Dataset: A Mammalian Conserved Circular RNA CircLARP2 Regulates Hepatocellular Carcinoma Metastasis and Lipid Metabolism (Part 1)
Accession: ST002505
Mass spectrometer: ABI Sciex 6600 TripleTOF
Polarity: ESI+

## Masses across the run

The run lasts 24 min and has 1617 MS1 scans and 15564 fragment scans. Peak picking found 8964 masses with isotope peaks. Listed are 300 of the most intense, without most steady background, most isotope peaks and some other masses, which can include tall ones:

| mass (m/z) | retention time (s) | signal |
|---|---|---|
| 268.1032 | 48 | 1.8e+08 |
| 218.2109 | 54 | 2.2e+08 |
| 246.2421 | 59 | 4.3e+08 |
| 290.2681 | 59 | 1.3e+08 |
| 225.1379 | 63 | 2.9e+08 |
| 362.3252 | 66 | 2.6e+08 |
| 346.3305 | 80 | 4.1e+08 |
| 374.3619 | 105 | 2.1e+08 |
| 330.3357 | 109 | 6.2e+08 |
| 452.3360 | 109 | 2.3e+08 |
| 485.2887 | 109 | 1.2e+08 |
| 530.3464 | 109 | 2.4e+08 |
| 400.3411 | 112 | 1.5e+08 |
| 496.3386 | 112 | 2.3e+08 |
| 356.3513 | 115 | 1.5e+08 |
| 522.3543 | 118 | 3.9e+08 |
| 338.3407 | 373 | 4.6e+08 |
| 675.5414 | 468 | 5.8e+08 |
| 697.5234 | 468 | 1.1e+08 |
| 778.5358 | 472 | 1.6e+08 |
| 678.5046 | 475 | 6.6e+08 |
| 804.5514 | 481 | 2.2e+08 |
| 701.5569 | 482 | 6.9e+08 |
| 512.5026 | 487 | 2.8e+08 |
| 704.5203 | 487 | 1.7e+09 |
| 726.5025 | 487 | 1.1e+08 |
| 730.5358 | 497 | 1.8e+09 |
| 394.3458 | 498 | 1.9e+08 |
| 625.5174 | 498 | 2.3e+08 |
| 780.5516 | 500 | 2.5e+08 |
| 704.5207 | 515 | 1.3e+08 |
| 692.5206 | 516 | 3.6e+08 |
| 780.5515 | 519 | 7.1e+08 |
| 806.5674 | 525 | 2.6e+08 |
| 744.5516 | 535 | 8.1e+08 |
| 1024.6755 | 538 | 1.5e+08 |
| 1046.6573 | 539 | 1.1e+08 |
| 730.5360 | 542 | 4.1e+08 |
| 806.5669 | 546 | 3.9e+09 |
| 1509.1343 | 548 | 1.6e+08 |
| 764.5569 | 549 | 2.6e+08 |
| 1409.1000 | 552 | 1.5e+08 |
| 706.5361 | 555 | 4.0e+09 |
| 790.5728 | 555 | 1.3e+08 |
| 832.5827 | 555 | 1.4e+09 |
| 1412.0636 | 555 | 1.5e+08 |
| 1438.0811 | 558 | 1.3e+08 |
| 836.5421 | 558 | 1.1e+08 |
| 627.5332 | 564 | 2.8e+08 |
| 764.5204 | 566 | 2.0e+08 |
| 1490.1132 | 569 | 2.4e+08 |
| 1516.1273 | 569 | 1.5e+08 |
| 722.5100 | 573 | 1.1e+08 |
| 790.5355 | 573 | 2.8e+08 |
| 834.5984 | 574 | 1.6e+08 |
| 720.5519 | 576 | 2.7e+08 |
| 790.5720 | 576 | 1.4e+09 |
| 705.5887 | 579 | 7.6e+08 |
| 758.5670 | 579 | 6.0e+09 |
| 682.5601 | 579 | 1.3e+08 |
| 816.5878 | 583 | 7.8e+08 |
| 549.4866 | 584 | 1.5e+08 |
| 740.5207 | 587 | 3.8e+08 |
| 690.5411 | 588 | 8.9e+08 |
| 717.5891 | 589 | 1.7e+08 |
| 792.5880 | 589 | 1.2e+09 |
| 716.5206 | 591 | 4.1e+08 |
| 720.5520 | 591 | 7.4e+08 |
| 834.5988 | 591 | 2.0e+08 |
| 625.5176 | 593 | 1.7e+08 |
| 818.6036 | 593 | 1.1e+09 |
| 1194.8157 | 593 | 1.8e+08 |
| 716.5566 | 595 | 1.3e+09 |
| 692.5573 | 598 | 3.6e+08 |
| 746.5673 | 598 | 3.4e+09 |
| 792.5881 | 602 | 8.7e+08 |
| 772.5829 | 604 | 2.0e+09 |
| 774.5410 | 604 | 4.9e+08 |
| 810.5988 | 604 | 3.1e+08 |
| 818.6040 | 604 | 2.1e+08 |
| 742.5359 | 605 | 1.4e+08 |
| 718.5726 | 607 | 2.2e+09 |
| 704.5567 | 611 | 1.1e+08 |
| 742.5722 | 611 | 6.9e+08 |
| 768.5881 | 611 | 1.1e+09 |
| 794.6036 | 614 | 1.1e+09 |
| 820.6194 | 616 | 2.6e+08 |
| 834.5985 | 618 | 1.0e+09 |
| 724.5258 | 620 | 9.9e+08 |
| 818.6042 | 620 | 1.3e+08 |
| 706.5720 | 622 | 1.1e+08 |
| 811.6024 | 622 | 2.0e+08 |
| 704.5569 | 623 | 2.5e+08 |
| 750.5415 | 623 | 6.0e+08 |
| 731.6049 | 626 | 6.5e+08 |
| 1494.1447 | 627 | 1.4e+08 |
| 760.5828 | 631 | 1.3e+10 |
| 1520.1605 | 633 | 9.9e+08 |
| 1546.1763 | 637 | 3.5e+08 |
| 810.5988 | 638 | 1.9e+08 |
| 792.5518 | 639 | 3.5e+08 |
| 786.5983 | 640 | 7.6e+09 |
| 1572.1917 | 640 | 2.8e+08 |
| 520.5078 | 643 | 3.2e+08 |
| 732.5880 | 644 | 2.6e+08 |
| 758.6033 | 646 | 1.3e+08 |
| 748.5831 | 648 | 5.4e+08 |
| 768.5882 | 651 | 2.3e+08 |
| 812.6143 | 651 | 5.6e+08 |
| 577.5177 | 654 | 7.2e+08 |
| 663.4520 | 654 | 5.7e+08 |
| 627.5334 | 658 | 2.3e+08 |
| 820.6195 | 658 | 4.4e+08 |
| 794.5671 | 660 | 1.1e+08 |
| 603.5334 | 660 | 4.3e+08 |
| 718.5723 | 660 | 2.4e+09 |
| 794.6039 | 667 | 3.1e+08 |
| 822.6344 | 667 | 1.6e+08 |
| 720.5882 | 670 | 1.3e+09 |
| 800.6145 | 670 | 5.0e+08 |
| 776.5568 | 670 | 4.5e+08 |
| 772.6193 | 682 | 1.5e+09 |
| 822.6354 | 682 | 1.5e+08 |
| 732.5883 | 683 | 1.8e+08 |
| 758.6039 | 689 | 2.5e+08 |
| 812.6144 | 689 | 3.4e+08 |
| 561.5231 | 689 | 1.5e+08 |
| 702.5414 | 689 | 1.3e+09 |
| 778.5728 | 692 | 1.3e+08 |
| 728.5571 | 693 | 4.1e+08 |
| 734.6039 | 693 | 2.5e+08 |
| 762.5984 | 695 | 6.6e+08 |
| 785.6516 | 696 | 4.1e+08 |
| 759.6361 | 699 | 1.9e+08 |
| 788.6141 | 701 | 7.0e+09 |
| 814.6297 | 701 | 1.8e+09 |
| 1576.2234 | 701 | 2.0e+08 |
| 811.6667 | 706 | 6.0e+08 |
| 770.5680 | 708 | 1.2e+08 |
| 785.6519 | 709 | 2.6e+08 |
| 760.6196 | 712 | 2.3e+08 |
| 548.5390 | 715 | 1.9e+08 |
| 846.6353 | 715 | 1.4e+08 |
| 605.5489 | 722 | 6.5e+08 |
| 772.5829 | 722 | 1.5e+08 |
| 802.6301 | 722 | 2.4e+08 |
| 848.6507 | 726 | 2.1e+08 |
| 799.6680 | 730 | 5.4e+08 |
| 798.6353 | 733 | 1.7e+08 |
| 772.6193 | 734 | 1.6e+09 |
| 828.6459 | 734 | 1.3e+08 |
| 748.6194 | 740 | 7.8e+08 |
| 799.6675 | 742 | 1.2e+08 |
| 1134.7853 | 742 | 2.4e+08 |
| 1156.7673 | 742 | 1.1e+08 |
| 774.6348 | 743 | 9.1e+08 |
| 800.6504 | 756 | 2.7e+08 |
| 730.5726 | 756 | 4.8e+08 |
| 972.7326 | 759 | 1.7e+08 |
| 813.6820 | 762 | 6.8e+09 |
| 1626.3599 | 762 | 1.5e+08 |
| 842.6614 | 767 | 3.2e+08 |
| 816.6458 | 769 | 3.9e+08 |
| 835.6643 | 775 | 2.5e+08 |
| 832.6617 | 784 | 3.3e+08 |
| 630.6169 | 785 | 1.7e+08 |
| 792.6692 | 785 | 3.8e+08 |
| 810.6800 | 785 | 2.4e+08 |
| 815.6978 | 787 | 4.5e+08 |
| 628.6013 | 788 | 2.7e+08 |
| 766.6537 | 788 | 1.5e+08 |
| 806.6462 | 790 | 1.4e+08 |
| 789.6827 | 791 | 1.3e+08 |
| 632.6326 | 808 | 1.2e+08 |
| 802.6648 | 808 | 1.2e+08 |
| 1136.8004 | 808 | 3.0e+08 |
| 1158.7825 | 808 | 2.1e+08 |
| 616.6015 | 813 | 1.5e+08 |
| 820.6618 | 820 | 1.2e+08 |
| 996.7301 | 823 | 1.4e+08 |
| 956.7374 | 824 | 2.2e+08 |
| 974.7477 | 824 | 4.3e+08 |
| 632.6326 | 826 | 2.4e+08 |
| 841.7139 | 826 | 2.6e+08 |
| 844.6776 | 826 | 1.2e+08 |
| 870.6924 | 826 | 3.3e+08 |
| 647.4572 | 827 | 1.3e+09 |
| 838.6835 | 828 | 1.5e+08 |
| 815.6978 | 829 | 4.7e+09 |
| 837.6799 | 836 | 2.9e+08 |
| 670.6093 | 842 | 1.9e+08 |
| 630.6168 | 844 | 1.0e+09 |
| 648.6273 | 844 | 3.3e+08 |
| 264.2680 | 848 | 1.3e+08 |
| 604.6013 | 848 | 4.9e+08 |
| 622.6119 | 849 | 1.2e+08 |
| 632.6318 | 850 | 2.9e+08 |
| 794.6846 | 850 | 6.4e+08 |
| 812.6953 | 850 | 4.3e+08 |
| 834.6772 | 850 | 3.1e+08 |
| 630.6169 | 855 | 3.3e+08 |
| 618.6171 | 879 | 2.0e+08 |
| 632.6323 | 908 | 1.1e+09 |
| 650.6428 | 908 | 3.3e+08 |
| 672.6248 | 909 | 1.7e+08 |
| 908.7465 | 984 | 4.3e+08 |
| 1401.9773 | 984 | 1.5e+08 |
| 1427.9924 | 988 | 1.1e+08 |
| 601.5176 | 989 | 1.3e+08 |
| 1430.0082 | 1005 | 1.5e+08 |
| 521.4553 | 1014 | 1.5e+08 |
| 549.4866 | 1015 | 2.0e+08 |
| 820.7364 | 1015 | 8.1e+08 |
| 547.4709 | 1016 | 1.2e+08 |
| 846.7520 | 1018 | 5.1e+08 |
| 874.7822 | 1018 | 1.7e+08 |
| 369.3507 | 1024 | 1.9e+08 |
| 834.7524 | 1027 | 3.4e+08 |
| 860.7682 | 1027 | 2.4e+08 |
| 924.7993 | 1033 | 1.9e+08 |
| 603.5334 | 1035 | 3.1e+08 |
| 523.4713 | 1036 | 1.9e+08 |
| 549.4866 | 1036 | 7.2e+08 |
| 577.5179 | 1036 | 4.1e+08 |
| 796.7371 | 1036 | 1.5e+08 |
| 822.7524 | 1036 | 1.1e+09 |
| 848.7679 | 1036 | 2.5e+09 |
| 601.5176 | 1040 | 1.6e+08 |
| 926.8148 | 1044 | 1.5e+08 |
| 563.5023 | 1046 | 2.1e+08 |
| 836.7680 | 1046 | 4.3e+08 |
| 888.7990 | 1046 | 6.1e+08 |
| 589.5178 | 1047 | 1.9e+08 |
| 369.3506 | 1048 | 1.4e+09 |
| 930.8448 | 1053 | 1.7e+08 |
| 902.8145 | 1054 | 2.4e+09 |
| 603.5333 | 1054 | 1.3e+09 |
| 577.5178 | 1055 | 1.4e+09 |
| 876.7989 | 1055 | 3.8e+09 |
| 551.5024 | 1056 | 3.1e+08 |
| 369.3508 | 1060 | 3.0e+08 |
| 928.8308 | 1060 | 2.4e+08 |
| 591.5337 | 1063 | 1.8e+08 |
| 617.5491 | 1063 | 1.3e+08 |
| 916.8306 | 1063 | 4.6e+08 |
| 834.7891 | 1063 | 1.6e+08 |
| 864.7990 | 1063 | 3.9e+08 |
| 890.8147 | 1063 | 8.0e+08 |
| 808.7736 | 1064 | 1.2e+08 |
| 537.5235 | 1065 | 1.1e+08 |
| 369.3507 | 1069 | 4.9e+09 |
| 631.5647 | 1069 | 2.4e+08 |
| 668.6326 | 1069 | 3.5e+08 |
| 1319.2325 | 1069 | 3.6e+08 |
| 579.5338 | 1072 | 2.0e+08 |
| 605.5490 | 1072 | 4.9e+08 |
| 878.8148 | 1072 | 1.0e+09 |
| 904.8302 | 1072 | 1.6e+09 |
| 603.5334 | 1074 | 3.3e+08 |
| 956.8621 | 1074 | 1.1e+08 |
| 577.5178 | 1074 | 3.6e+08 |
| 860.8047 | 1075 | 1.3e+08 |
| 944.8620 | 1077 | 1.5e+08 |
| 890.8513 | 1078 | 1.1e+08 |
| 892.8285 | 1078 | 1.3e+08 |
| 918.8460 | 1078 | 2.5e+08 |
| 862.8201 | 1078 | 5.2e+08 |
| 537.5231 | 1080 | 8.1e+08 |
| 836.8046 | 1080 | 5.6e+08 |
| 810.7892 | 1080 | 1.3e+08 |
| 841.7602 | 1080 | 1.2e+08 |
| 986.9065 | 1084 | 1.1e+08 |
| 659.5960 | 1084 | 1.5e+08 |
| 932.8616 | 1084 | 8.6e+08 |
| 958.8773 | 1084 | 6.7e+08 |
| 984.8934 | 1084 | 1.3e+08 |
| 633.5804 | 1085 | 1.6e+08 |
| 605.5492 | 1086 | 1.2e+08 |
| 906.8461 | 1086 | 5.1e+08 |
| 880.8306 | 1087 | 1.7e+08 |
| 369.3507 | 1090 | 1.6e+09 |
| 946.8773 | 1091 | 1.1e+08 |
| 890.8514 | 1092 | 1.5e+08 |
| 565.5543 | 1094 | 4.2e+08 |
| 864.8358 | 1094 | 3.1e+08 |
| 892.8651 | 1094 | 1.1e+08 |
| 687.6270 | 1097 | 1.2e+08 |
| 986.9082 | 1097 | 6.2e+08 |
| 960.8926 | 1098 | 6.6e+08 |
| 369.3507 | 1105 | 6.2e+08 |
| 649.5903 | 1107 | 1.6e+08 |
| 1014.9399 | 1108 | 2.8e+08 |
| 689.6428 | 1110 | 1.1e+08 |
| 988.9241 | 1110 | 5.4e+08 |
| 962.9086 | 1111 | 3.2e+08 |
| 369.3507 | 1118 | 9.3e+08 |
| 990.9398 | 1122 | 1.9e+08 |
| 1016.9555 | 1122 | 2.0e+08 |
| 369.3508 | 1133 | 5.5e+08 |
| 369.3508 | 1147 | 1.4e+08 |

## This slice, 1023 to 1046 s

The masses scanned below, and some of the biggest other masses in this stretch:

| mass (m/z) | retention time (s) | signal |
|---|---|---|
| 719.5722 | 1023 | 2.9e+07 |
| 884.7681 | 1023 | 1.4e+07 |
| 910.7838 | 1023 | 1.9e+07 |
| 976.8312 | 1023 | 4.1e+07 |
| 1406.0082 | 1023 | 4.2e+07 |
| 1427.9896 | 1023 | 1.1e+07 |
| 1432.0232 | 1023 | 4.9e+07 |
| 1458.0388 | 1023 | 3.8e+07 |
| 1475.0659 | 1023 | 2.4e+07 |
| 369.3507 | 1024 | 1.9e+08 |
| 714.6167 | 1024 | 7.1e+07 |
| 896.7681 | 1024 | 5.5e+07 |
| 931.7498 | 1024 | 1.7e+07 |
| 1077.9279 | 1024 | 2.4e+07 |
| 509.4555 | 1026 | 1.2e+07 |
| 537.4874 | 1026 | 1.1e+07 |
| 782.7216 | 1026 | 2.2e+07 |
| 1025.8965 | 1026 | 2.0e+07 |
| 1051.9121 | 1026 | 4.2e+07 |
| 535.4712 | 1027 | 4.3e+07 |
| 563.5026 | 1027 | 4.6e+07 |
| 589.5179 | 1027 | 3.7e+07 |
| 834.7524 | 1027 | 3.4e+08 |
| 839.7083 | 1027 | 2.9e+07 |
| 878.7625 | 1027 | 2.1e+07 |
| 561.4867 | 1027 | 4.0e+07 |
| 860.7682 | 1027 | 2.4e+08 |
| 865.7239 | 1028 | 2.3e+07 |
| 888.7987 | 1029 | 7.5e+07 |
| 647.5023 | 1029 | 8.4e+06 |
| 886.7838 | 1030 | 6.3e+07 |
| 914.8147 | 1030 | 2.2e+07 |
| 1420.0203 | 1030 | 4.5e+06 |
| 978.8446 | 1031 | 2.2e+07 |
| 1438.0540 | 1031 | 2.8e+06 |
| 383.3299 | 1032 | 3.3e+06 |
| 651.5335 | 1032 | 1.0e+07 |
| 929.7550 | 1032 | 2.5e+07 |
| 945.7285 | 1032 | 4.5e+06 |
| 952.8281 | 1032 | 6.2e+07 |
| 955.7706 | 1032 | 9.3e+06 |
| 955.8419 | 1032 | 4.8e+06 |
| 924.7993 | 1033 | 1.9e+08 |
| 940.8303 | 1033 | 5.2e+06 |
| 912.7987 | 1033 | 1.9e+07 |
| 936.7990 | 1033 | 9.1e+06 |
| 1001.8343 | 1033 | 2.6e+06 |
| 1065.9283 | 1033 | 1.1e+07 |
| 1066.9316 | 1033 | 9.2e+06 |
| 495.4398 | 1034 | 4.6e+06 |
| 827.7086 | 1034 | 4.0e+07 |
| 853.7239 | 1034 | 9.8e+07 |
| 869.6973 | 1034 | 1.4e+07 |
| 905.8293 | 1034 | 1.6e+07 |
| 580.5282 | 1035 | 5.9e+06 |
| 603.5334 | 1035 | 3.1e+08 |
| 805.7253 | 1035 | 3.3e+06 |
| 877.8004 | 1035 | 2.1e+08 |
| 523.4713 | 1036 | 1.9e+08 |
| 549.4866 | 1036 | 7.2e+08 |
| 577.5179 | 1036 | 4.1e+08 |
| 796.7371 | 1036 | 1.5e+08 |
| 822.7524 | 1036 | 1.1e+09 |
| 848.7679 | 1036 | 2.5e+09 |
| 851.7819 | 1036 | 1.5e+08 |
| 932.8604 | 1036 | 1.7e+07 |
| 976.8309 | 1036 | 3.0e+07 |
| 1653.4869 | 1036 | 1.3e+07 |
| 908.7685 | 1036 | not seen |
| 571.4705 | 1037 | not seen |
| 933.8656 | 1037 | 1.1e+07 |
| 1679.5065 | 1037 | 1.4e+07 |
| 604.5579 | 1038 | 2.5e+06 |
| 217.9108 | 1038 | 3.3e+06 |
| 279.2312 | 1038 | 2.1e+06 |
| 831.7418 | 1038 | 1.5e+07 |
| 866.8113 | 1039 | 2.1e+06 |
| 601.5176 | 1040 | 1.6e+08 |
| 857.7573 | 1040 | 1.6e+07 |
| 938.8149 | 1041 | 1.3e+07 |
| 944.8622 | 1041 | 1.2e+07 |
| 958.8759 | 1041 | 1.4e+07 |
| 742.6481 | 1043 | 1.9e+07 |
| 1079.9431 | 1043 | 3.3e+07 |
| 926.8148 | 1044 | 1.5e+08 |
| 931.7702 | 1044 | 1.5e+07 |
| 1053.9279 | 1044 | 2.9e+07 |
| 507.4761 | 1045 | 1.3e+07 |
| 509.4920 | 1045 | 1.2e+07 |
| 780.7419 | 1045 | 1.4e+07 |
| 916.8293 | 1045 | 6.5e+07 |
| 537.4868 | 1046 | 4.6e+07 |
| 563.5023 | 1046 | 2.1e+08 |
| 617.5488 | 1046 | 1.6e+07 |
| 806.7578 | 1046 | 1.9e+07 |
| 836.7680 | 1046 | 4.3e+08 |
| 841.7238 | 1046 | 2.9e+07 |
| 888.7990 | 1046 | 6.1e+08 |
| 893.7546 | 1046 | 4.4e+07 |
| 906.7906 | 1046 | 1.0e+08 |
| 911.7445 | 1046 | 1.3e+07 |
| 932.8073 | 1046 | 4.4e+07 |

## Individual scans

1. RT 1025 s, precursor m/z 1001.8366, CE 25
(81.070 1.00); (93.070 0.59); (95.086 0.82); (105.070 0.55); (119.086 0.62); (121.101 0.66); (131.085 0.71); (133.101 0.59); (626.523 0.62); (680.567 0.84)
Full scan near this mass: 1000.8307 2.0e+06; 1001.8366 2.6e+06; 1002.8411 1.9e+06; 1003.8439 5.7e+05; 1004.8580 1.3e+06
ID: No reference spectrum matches. No confident formula. Low-mass fragments fit 133.101 C10H13+, 131.085 C10H11+, 121.101 C9H13+, 119.086 C9H11+, 105.070 C8H9+, 95.086 C7H11+, 93.070 C7H9+, 81.070 C6H9+.

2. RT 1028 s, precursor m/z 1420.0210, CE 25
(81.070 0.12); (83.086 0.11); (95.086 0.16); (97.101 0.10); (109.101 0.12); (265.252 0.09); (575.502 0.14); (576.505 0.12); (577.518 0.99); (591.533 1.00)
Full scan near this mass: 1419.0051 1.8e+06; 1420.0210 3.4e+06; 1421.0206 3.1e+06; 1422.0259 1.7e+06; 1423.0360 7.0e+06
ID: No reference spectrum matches. No confident formula. Low-mass fragments fit 109.101 C8H13+, 97.101 C7H13+, 95.086 C7H11+, 83.086 C6H11+, 81.070 C6H9+.

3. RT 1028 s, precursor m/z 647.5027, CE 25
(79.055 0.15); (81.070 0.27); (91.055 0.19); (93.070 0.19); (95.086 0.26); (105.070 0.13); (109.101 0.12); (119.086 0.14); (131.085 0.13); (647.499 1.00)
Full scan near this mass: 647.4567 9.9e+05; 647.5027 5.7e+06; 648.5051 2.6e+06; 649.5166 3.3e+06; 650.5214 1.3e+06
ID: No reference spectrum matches. No confident formula. Low-mass fragments fit 131.085 C10H11+, 119.086 C9H11+, 109.101 C8H13+, 105.070 C8H9+, 95.086 C7H11+, 93.070 C7H9+, 91.055 C7H7+, 81.070 C6H9+, 79.055 C6H7+. Possible markers: 91.055 (benzyl or tropylium).

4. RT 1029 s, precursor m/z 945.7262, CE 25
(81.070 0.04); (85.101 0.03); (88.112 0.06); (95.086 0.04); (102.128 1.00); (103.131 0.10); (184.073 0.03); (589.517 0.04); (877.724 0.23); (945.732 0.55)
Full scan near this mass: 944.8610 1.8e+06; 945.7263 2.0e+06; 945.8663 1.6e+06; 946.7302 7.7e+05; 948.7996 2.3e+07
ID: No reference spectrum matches. No confident formula. Low-mass fragments fit 102.128 C6H16N+, 88.112 C5H14N+.

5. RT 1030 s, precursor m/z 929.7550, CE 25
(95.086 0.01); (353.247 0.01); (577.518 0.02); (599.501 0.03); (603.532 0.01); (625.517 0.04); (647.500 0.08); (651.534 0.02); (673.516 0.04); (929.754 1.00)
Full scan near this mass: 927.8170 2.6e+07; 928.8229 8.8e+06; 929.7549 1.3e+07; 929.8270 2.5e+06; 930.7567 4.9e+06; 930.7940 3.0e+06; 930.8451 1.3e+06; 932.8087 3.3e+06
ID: Tentative composition C59H102NaO6+.
Assigned peaks: 95.086 C7H11+ | 353.247 C22H34NaO2+ | 599.501 C37H68NaO4+ | 603.532 C37H72NaO4+ | 625.517 C39H70NaO4+ | 647.500 C41H68NaO4+ | 673.516 C43H70NaO4+ | 929.754 C59H102NaO6+ (precursor)

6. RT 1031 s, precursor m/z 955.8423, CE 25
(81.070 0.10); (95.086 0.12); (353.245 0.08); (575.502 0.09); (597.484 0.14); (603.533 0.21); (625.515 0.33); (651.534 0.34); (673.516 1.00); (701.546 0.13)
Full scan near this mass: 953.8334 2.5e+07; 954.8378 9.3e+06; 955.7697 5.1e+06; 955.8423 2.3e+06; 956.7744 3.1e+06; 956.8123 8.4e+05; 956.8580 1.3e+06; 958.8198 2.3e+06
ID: Tentative composition C60H111N2O6+. This ion alone may not settle the call. The spectrum may be mixed.
Assigned peaks: 81.070 C6H9+ | 95.086 C7H11+ | 597.484 C34H65N2O6+ | 603.533 C39H71O4+ | 625.515 C36H69N2O6+ | 673.516 C40H69N2O6+ | 701.546 C42H73N2O6+

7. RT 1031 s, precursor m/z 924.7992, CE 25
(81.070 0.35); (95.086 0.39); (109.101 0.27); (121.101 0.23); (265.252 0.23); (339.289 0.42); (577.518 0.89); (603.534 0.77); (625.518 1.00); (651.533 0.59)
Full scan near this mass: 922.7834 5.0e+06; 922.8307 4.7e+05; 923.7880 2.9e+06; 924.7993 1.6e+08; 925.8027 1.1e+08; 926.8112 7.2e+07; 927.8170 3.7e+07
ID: Comes out with scan 5, and the two masses fit one molecule, C59H102O6, as [M+Na]+ there and [M+NH4]+ here. Lipid: TG 56:6 (C59H102O6, [M+NH4]+).
Assigned peaks: 81.070 C6H9+ | 95.086 C7H11+ | 109.101 C8H13+ | 121.101 C9H13+ | 265.252 C18H33O+ | 339.289 C21H39O3+ | 577.518 C37H69O4+ | 603.534 C39H71O4+ | 625.518 C41H69O4+

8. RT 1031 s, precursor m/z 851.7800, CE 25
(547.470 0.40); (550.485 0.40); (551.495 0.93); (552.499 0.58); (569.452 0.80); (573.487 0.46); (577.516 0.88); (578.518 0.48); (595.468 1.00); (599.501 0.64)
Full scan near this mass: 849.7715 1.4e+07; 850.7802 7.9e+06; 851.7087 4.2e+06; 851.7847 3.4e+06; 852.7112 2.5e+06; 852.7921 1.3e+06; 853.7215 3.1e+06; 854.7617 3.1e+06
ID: Ion formula C52H103N2O6+; adduct and structure open. This ion alone may not settle the call. The spectrum may be mixed.
Assigned peaks: 547.470 C30H63N2O6+ | 550.485 C34H64NO4+ | 552.499 C34H66NO4+ | 569.452 C32H61N2O6+ | 577.516 C32H69N2O6+ | 599.501 C34H67N2O6+

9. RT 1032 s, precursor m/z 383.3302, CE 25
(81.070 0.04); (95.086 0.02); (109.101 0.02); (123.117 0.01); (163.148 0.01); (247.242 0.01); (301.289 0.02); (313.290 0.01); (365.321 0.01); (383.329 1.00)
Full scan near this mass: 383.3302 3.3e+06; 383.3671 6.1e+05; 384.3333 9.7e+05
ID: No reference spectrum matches. Formula candidates: C27H43O+ 0.97. If C27H43O+: peaks explained: 365.321 C27H41+, 313.290 C23H37+, 301.289 C22H37+, 247.242 C18H31+, 163.148 C12H19+, 123.117 C9H15+, 109.101 C8H13+, 95.086 C7H11+, 81.070 C6H9+. Mass differences fit H2O to 365.321.

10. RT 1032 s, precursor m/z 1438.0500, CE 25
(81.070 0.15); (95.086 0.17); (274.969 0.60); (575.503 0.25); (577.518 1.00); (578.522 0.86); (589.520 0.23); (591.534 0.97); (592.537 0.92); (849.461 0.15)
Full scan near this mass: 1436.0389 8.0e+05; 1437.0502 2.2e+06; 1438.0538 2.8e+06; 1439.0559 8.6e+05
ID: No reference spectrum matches. No confident formula. Low-mass fragments fit 95.086 C7H11+, 81.070 C6H9+.

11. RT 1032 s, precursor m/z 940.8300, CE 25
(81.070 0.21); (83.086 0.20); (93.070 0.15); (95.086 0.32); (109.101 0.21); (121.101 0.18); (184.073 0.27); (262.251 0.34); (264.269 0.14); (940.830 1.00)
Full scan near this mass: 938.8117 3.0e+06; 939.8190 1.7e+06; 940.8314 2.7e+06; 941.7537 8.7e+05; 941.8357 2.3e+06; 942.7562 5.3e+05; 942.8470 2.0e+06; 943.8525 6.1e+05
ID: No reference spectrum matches. No confident formula. Low-mass fragments fit 121.101 C9H13+, 109.101 C8H13+, 95.086 C7H11+, 93.070 C7H9+, 83.086 C6H11+, 81.070 C6H9+.

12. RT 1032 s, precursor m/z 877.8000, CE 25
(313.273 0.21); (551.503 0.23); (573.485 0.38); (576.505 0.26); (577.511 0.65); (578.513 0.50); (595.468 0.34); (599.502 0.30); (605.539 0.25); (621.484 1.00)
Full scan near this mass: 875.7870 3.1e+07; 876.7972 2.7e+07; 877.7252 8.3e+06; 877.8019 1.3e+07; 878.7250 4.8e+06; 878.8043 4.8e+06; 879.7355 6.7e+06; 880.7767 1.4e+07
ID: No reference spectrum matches. No confident formula.

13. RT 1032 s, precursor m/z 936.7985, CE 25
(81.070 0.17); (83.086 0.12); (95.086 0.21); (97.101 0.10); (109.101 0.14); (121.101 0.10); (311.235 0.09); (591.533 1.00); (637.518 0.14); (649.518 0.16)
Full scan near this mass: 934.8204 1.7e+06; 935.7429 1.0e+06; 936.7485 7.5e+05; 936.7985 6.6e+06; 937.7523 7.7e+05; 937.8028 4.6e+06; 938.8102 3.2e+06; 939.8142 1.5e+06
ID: Likely formula C60H102O6 ([M+NH4]+, ion C60H106NO6+).
Assigned peaks: 81.070 C6H9+ | 83.086 C6H11+ | 95.086 C7H11+ | 97.101 C7H13+ | 109.101 C8H13+ | 121.101 C9H13+ | 591.533 C38H71O4+ | 637.518 C42H69O4+ | 649.518 C43H69O4+

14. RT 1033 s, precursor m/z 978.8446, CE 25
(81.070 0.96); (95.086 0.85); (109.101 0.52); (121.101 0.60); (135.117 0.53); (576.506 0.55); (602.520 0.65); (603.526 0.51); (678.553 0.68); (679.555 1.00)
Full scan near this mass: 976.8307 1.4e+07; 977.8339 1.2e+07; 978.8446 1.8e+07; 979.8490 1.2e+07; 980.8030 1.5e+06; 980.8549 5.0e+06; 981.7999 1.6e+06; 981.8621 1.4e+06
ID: Tentative composition C63H112NO6+. A better scan would help confirm this.
Assigned peaks: 81.070 C6H9+ | 95.086 C7H11+ | 109.101 C8H13+ | 121.101 C9H13+ | 135.117 C10H15+ | 679.555 C44H73NO4+•

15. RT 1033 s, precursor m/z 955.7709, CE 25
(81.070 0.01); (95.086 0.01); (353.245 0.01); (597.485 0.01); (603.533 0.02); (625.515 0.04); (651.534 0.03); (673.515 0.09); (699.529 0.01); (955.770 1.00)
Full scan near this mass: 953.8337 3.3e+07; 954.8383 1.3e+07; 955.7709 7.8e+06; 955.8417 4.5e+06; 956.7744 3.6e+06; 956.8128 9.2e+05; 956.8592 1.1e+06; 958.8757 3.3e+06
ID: Likely formula C61H104O6 ([M+Na]+, ion C61H104NaO6+). Class: Glycerolipids.
Assigned peaks: 81.070 C6H9+ | 95.086 C7H11+ | 353.245 C22H34NaO2+ | 597.485 C37H66NaO4+ | 603.533 C37H72NaO4+ | 625.515 C39H70NaO4+ | 673.515 C43H70NaO4+ | 955.770 C61H104NaO6+ (precursor)

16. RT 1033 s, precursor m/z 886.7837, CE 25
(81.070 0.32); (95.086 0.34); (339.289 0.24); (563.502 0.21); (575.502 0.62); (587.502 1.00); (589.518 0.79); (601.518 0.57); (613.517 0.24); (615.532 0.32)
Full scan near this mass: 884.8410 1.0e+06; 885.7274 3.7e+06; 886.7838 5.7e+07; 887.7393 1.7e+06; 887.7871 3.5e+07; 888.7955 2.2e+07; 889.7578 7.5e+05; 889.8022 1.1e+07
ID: triacylglycerol; TG 53:4; C56H100O6; [M+NH4]+.
Assigned peaks: 81.070 C6H9+ | 95.086 C7H11+ | 339.289 C21H39O3+ | 575.502 C37H67O4+ | 587.502 C38H67O4+ | 589.518 C38H69O4+ | 601.518 C39H69O4+

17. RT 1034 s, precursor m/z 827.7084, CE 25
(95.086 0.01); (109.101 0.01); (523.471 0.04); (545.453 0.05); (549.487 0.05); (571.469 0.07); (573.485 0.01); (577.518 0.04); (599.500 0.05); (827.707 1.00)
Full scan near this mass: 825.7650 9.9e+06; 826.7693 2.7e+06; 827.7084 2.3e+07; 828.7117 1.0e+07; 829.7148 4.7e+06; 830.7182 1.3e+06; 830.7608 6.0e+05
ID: Likely formula C51H96O6 ([M+Na]+, ion C51H96NaO6+). Class: Glycerolipids.
Assigned peaks: 95.086 C7H11+ | 109.101 C8H13+ | 545.453 C33H62NaO4+ | 571.469 C35H64NaO4+ | 573.485 C35H66NaO4+ | 599.500 C37H68NaO4+ | 827.707 C51H96NaO6+ (precursor)

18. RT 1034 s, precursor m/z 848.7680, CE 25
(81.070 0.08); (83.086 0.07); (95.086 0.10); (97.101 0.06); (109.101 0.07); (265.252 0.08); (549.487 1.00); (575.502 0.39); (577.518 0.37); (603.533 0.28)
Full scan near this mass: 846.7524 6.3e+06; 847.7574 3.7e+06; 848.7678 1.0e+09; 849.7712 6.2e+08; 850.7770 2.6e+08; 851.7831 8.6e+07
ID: Lipid: TG 50:2 (C53H98O6, [M+NH4]+).
Assigned peaks: 81.070 C6H9+ | 83.086 C6H11+ | 95.086 C7H11+ | 97.101 C7H13+ | 109.101 C8H13+ | 265.252 C18H33O+ | 549.487 C35H65O4+ | 575.502 C37H67O4+ | 577.518 C37H69O4+ | 603.533 C39H71O4+

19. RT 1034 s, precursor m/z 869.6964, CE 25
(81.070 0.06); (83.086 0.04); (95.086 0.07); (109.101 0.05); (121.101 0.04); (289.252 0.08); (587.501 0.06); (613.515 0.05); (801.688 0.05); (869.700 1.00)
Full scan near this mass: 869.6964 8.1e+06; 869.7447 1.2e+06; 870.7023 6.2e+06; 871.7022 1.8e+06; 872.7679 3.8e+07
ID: Comes out with scan 18, and the two masses fit one molecule, C53H98O6, as [M+NH4]+ there and [M+K]+ here. So this ion is probably C53H98KO6+.
Assigned peaks: 81.070 C6H9+ | 83.086 C6H11+ | 95.086 C7H11+ | 109.101 C8H13+ | 121.101 C9H13+ | 289.252 C20H33O+ | 869.700 C53H98KO6+ (precursor)

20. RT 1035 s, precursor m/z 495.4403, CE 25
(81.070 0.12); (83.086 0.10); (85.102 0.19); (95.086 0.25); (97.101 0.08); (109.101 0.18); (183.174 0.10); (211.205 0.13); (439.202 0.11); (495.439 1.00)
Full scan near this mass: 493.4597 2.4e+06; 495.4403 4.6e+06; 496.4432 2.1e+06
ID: Ion formula C31H59O4+; adduct and structure open. Class: Glycerolipids.
Assigned peaks: 81.070 C6H9+ | 83.086 C6H11+ | 85.102 C6H13+ | 95.086 C7H11+ | 97.101 C7H13+ | 109.101 C8H13+ | 183.174 C12H23O+ | 211.205 C14H27O+ | 495.439 C31H59O4+ (precursor)

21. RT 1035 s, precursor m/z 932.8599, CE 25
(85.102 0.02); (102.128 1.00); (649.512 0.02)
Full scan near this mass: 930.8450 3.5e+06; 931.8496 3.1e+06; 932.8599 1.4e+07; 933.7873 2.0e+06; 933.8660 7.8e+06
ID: Tentative composition C59H114NO6+. A better scan would help confirm this.

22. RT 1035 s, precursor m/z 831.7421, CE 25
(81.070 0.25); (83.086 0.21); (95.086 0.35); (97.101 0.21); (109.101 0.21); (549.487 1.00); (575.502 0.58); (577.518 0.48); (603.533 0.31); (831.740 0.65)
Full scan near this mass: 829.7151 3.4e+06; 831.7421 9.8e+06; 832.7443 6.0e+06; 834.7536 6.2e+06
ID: Comes out with scan 18, and together they fit one molecule, C53H98O6, as [M+NH4]+ there and [M+H]+ here. So this ion is probably C53H99O6+.
Assigned peaks: 81.070 C6H9+ | 83.086 C6H11+ | 95.086 C7H11+ | 97.101 C7H13+ | 109.101 C8H13+ | 549.487 C35H65O4+ | 575.502 C37H67O4+ | 603.533 C39H71O4+ | 831.740 C53H99O6+ (precursor)

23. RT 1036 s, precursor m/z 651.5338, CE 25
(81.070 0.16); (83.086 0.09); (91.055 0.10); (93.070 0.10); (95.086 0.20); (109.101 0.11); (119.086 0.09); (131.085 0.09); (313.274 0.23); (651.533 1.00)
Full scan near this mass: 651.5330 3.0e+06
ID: Likely formula C43H72O5 ([M+H-H2O]+, ion C43H71O4+). Class: Glycerolipids.
Assigned peaks: 81.070 C6H9+ | 83.086 C6H11+ | 91.055 C7H7+ | 93.070 C7H9+ | 95.086 C7H11+ | 109.101 C8H13+ | 119.086 C9H11+ | 131.085 C10H11+ | 313.274 C19H37O3+ | 651.533 C43H71O4+ (precursor)

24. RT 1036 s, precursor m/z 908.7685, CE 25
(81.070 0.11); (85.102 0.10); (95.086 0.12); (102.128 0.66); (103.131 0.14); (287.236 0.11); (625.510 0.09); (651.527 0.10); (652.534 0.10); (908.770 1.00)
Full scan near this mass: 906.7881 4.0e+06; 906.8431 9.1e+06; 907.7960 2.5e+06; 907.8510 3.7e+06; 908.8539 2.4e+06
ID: Ion formula C58H102NO6+; adduct and structure open. Class: Glycerolipids.
Assigned peaks: 81.070 C6H9+ | 85.102 C6H13+ | 95.086 C7H11+ | 908.770 C58H102NO6+ (precursor)

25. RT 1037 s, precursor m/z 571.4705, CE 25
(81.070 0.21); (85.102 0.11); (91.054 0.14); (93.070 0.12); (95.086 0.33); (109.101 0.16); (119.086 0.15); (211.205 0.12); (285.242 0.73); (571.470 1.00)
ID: Ion formula C37H63O4+; adduct and structure open. Class: Glycerolipids.
Assigned peaks: 81.070 C6H9+ | 85.102 C6H13+ | 91.054 C7H7+ | 93.070 C7H9+ | 95.086 C7H11+ | 109.101 C8H13+ | 119.086 C9H11+ | 211.205 C14H27O+ | 285.242 C17H33O3+ | 571.470 C37H63O4+ (precursor)

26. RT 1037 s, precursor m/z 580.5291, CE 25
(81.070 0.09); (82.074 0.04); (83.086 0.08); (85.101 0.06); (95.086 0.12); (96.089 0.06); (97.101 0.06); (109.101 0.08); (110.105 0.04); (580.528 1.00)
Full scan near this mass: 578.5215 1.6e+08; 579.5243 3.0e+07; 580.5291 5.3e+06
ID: Ion formula C36H70NO4+; adduct and structure open. This ion alone may not settle the call.
Assigned peaks: 81.070 C6H9+ | 83.086 C6H11+ | 85.101 C6H13+ | 95.086 C7H11+ | 97.101 C7H13+ | 109.101 C8H13+ | 580.528 C36H70NO4+ (precursor)

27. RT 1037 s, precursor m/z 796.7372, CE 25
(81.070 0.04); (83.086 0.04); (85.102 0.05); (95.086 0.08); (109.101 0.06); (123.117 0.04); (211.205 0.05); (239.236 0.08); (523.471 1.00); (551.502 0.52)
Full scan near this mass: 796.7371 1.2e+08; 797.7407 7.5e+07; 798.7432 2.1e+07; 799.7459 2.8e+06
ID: [M+NH4]+ of TG 46:0, C49H94O6 (rule-based lipid annotation).
Assigned peaks: 81.070 C6H9+ | 85.102 C6H13+ | 95.086 C7H11+ | 109.101 C8H13+ | 211.205 C14H27O+ | 239.236 C16H31O+ | 523.471 C33H63O4+ | 551.502 C35H67O4+

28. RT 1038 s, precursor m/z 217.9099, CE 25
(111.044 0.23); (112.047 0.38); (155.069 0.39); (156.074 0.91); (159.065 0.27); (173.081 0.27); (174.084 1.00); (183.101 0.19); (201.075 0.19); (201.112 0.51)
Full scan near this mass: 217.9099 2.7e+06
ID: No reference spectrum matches. No confident formula.

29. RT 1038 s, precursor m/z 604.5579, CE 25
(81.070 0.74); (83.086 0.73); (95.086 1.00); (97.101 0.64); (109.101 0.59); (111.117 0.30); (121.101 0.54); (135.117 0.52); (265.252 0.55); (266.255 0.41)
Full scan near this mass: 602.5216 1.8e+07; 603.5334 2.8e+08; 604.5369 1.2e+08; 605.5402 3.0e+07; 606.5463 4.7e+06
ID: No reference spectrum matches. No confident formula. Low-mass fragments fit 135.117 C10H15+, 121.101 C9H13+, 111.117 C8H15+, 109.101 C8H13+, 97.101 C7H13+, 95.086 C7H11+, 83.086 C6H11+, 81.070 C6H9+. The spectrum may be mixed.

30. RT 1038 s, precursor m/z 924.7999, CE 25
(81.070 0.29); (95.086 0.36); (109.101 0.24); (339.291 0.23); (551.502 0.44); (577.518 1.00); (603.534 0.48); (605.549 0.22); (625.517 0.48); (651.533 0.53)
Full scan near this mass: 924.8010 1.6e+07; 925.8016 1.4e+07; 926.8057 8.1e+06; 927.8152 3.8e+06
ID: Appears at about the same time as scan 5, and together they fit one molecule, C59H102O6, as [M+Na]+ there and [M+NH4]+ here. The ion is then C59H106NO6+.
Assigned peaks: 81.070 C6H9+ | 95.086 C7H11+ | 109.101 C8H13+ | 339.291 C21H39O3+ | 551.502 C35H67O4+ | 603.534 C39H71O4+ | 605.549 C39H73O4+

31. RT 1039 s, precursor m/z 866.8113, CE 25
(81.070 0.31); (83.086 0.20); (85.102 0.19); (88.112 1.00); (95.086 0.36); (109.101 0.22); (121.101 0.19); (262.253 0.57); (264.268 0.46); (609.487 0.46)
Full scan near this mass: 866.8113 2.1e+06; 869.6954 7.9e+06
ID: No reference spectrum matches. No confident formula. Low-mass fragments fit 121.101 C9H13+, 109.101 C8H13+, 95.086 C7H11+, 88.112 C5H14N+, 85.102 C6H13+, 83.086 C6H11+, 81.070 C6H9+.

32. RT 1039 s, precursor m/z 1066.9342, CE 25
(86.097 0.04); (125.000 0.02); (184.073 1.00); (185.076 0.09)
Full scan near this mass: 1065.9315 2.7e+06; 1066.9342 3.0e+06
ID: Tentative composition C64H126N2O7P+. The selected precursor is its M+1 isotope peak.

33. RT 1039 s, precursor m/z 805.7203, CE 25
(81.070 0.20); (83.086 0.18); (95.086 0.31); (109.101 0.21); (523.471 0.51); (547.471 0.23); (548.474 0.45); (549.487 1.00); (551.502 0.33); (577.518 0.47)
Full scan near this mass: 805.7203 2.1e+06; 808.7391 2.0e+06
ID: Elutes with scan 17, and together they fit one molecule, C51H96O6, as [M+Na]+ there and [M+H]+ here. From this scan alone: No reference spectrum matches. No confident formula. Low-mass fragments fit 109.101 C8H13+, 95.086 C7H11+, 83.086 C6H11+, 81.070 C6H9+.

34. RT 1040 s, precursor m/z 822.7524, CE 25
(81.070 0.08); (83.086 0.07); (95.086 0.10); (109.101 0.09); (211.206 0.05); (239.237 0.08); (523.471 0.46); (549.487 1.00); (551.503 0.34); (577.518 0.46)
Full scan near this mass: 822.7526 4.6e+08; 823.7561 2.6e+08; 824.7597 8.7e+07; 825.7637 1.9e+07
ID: Comes out with scan 17, and the two masses fit one molecule, C51H96O6, as [M+Na]+ there and [M+NH4]+ here. triacylglycerol; TG 48:1; C51H96O6; [M+NH4]+.
Assigned peaks: 81.070 C6H9+ | 83.086 C6H11+ | 95.086 C7H11+ | 109.101 C8H13+ | 211.206 C14H27O+ | 239.237 C16H31O+ | 523.471 C33H63O4+ | 549.487 C35H65O4+ | 551.503 C35H67O4+ | 577.518 C37H69O4+

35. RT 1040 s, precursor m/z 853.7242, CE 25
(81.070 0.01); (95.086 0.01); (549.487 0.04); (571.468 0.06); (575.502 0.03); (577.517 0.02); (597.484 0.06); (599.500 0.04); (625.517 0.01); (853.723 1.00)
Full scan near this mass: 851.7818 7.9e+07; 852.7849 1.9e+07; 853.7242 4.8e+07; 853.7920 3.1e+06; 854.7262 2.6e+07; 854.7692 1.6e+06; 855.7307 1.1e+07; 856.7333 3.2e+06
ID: Comes out with scan 18, and together they fit one molecule, C53H98O6, as [M+NH4]+ there and [M+Na]+ here. So this ion is probably C53H98NaO6+.
Assigned peaks: 81.070 C6H9+ | 95.086 C7H11+ | 577.517 C35H70NaO4+ | 597.484 C37H66NaO4+ | 599.500 C37H68NaO4+ | 625.517 C39H70NaO4+ | 853.723 C53H98NaO6+ (precursor)

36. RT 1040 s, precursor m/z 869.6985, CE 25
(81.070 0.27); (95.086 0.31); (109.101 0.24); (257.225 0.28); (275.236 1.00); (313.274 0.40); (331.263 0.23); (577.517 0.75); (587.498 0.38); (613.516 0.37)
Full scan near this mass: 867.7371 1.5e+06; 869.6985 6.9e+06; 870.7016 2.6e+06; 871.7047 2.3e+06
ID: Appears at about the same time as scan 18, and together they fit one molecule, C53H98O6, as [M+NH4]+ there and [M+K]+ here. That would make the ion C53H98KO6+.
Assigned peaks: 81.070 C6H9+ | 95.086 C7H11+ | 109.101 C8H13+ | 275.236 C19H31O+ | 313.274 C19H37O3+ | 331.263 C22H35O2+

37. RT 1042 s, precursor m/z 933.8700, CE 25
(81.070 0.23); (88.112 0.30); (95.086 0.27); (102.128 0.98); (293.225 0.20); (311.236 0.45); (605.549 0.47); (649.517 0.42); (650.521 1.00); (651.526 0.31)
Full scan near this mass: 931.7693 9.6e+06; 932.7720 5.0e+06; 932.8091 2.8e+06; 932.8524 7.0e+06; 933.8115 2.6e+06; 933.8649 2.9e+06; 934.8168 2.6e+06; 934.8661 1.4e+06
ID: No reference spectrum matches. No confident formula. Low-mass fragments fit 102.128 C6H16N+, 95.086 C7H11+, 88.112 C5H14N+, 81.070 C6H9+.

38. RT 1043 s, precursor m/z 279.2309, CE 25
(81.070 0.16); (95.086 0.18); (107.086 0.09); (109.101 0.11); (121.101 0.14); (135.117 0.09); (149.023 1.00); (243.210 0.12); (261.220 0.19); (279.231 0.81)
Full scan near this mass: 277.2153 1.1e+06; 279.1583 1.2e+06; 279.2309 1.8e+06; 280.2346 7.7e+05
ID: Ion formula C18H31O2+; adduct and structure open. May be an in-source fragment.

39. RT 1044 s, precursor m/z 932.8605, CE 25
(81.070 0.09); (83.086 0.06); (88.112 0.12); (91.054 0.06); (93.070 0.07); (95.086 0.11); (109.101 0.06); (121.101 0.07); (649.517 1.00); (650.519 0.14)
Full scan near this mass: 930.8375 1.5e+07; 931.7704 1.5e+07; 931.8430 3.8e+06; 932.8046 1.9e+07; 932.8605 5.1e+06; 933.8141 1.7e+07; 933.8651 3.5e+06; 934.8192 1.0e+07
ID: Tentative composition C59H114NO6+. The spectrum may be mixed.

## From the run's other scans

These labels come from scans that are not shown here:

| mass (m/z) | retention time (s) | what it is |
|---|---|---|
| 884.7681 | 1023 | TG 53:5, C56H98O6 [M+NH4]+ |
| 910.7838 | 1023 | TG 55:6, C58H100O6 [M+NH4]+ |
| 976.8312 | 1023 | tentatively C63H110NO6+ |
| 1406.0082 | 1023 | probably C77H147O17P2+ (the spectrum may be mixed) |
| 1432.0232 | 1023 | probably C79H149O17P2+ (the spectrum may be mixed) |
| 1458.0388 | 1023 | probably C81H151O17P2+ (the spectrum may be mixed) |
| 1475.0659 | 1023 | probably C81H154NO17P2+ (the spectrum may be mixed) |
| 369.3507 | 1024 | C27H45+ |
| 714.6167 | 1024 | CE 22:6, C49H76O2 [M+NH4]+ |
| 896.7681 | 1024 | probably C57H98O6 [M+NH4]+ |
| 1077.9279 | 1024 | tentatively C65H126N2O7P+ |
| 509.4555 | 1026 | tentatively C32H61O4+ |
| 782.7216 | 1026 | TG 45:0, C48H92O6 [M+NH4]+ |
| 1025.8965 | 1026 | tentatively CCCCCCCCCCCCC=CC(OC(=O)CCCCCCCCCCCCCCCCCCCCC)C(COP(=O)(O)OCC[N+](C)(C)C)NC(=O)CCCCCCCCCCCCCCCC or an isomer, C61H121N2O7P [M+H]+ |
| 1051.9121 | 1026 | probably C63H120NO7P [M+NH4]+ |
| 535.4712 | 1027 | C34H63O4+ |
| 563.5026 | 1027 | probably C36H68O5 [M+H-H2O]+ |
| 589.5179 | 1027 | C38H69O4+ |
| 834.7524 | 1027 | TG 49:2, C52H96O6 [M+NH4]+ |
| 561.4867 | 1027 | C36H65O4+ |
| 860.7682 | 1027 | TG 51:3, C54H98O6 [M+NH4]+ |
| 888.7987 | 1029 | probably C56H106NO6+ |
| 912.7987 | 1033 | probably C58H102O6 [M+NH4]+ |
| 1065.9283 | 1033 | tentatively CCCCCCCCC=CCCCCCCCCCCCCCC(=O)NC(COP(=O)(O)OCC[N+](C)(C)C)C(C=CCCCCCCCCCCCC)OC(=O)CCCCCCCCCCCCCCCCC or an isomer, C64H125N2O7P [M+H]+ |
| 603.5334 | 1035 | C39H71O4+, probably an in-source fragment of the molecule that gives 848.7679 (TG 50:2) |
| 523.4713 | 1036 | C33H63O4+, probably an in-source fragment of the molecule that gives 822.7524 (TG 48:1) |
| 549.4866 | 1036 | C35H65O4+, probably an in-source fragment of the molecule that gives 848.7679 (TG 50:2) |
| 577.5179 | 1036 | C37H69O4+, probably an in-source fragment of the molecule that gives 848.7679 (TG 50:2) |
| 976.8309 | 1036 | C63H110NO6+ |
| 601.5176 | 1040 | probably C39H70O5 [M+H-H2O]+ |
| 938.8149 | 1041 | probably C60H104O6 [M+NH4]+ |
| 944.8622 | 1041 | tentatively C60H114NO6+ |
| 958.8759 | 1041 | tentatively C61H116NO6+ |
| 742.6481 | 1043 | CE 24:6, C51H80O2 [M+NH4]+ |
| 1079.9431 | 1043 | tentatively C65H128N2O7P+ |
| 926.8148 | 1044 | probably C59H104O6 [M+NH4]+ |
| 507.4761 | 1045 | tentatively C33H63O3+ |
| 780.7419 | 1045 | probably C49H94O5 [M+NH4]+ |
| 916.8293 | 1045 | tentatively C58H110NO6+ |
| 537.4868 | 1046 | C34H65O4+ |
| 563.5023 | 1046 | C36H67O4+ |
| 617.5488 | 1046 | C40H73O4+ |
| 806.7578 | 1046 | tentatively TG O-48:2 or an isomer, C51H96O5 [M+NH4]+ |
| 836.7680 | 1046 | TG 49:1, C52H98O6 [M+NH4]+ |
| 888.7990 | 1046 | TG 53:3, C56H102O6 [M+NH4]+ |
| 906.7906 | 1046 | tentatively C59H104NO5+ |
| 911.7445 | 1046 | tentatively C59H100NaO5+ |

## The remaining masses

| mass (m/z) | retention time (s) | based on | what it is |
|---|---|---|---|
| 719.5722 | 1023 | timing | probably [M+Na]+ of the molecule that gives 714.6167 (CE 22:6) |
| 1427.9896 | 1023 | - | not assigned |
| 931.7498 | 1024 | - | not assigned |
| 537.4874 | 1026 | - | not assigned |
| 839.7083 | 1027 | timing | probably [M+Na]+ of the molecule that gives 834.7524 (TG 49:2) |
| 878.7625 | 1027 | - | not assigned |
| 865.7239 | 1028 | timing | probably [M+Na]+ of the molecule that gives 860.7682 (TG 51:3) |
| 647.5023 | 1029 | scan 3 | not assigned |
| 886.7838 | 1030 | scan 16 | TG 53:4, C56H100O6 [M+NH4]+ |
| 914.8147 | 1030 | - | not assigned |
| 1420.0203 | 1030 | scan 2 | not assigned |
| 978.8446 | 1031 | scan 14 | tentatively C63H112NO6+ |
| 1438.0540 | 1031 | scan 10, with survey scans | probably an isotope peak of 1437.0479 |
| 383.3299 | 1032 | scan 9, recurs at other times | not assigned (perhaps background, or a peak's tail) |
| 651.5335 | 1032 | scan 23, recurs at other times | probably C43H72O5 [M+H-H2O]+ (perhaps background, or a peak's tail) |
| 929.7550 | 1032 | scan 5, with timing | probably [M+Na]+ of the molecule that gives 924.7993 (TG 56:6) |
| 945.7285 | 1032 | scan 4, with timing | probably [M+K]+ of the molecule that gives 924.7993 (TG 56:6) |
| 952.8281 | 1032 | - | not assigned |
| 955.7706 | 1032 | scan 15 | probably C61H104O6 [M+Na]+ |
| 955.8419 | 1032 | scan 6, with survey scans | probably an isotope peak of 952.8281, and not the ion that its scan alone suggests |
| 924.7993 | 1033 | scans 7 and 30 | TG 56:6, C59H102O6 [M+NH4]+ |
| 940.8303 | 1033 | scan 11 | not assigned |
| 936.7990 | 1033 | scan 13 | probably C60H102O6 [M+NH4]+ |
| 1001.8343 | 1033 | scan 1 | not assigned |
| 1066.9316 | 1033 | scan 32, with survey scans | probably an isotope peak of 1065.9283 |
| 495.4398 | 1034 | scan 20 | C31H59O4+ |
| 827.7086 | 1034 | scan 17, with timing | probably [M+Na]+ of the molecule that gives 822.7524 (TG 48:1) |
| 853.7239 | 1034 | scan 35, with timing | probably [M+Na]+ of the molecule that gives 848.7679 (TG 50:2) |
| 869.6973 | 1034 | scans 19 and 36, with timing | probably [M+K]+ of the molecule that gives 848.7679 (TG 50:2) |
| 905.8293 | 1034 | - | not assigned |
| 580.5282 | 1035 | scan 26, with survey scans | probably an isotope peak of 577.5179, and not the ion that its scan alone suggests |
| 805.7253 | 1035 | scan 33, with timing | probably [M+H]+ of the molecule that gives 822.7524 (TG 48:1) |
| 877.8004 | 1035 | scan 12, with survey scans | probably an isotope peak of 874.7834 |
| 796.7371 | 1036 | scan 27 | TG 46:0, C49H94O6 [M+NH4]+ |
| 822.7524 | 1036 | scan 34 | TG 48:1, C51H96O6 [M+NH4]+ |
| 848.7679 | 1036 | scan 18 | TG 50:2, C53H98O6 [M+NH4]+ |
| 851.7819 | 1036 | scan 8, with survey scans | probably an isotope peak of 848.7679, and not the ion that its scan alone suggests |
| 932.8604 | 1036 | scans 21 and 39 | tentatively C59H114NO6+ |
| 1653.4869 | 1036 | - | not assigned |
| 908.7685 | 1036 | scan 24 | C58H102NO6+ (not in the survey scan, so doubtful) |
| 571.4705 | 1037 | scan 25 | C37H63O4+ (not in the survey scan, so doubtful) |
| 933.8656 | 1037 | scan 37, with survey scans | probably an isotope peak of 932.8604 |
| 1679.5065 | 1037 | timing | probably [2M+NH4]+ of the molecule that gives 848.7679 (TG 50:2) |
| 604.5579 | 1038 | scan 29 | not assigned |
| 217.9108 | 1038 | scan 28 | not assigned |
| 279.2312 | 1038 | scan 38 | probably C18H31O2+ |
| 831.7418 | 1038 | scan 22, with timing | probably [M+H]+ of the molecule that gives 848.7679 (TG 50:2) |
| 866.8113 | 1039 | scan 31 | not assigned |
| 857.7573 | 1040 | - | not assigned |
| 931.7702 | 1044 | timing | probably [M+Na]+ of the molecule that gives 926.8148 (C59H104O6) |
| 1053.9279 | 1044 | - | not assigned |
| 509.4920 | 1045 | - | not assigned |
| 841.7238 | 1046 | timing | probably [M+Na]+ of the molecule that gives 836.7680 (TG 49:1) |
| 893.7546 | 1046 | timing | probably [M+Na]+ of the molecule that gives 888.7990 (TG 53:3) |
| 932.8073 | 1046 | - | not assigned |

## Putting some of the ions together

- At 1024 s, 2 masses probably come from one molecule, CE 22:6 (C49H76O2): 714.6167 [M+NH4]+ and 719.5722 [M+Na]+.
- At 1027 s, 2 masses probably come from one molecule, TG 49:2 (C52H96O6): 834.7524 [M+NH4]+ and 839.7083 [M+Na]+.
- At 1027 s, 2 masses probably come from one molecule, TG 51:3 (C54H98O6): 860.7682 [M+NH4]+ and 865.7239 [M+Na]+.
- At 1033 s, 3 masses probably come from one molecule, TG 56:6 (C59H102O6): 924.7993 [M+NH4]+, 929.7550 [M+Na]+ and 945.7285 [M+K]+.
- At 1036 s, 8 masses probably come from one molecule, TG 50:2 (C53H98O6): 848.7679 [M+NH4]+, 831.7418 [M+H]+, 853.7239 [M+Na]+, 869.6973 [M+K]+, 1679.5065 [2M+NH4]+, 549.4866 fragment, 577.5179 fragment and 603.5334 fragment.
- At 1036 s, 4 masses probably come from one molecule, TG 48:1 (C51H96O6): 822.7524 [M+NH4]+, 805.7253 [M+H]+, 827.7086 [M+Na]+ and 523.4713 fragment.
- At 1044 s, 2 masses probably come from one molecule, C59H104O6: 926.8148 [M+NH4]+ and 931.7702 [M+Na]+.
- At 1046 s, 2 masses probably come from one molecule, TG 53:3 (C56H102O6): 888.7990 [M+NH4]+ and 893.7546 [M+Na]+.
- At 1046 s, 2 masses probably come from one molecule, TG 49:1 (C52H98O6): 836.7680 [M+NH4]+ and 841.7238 [M+Na]+.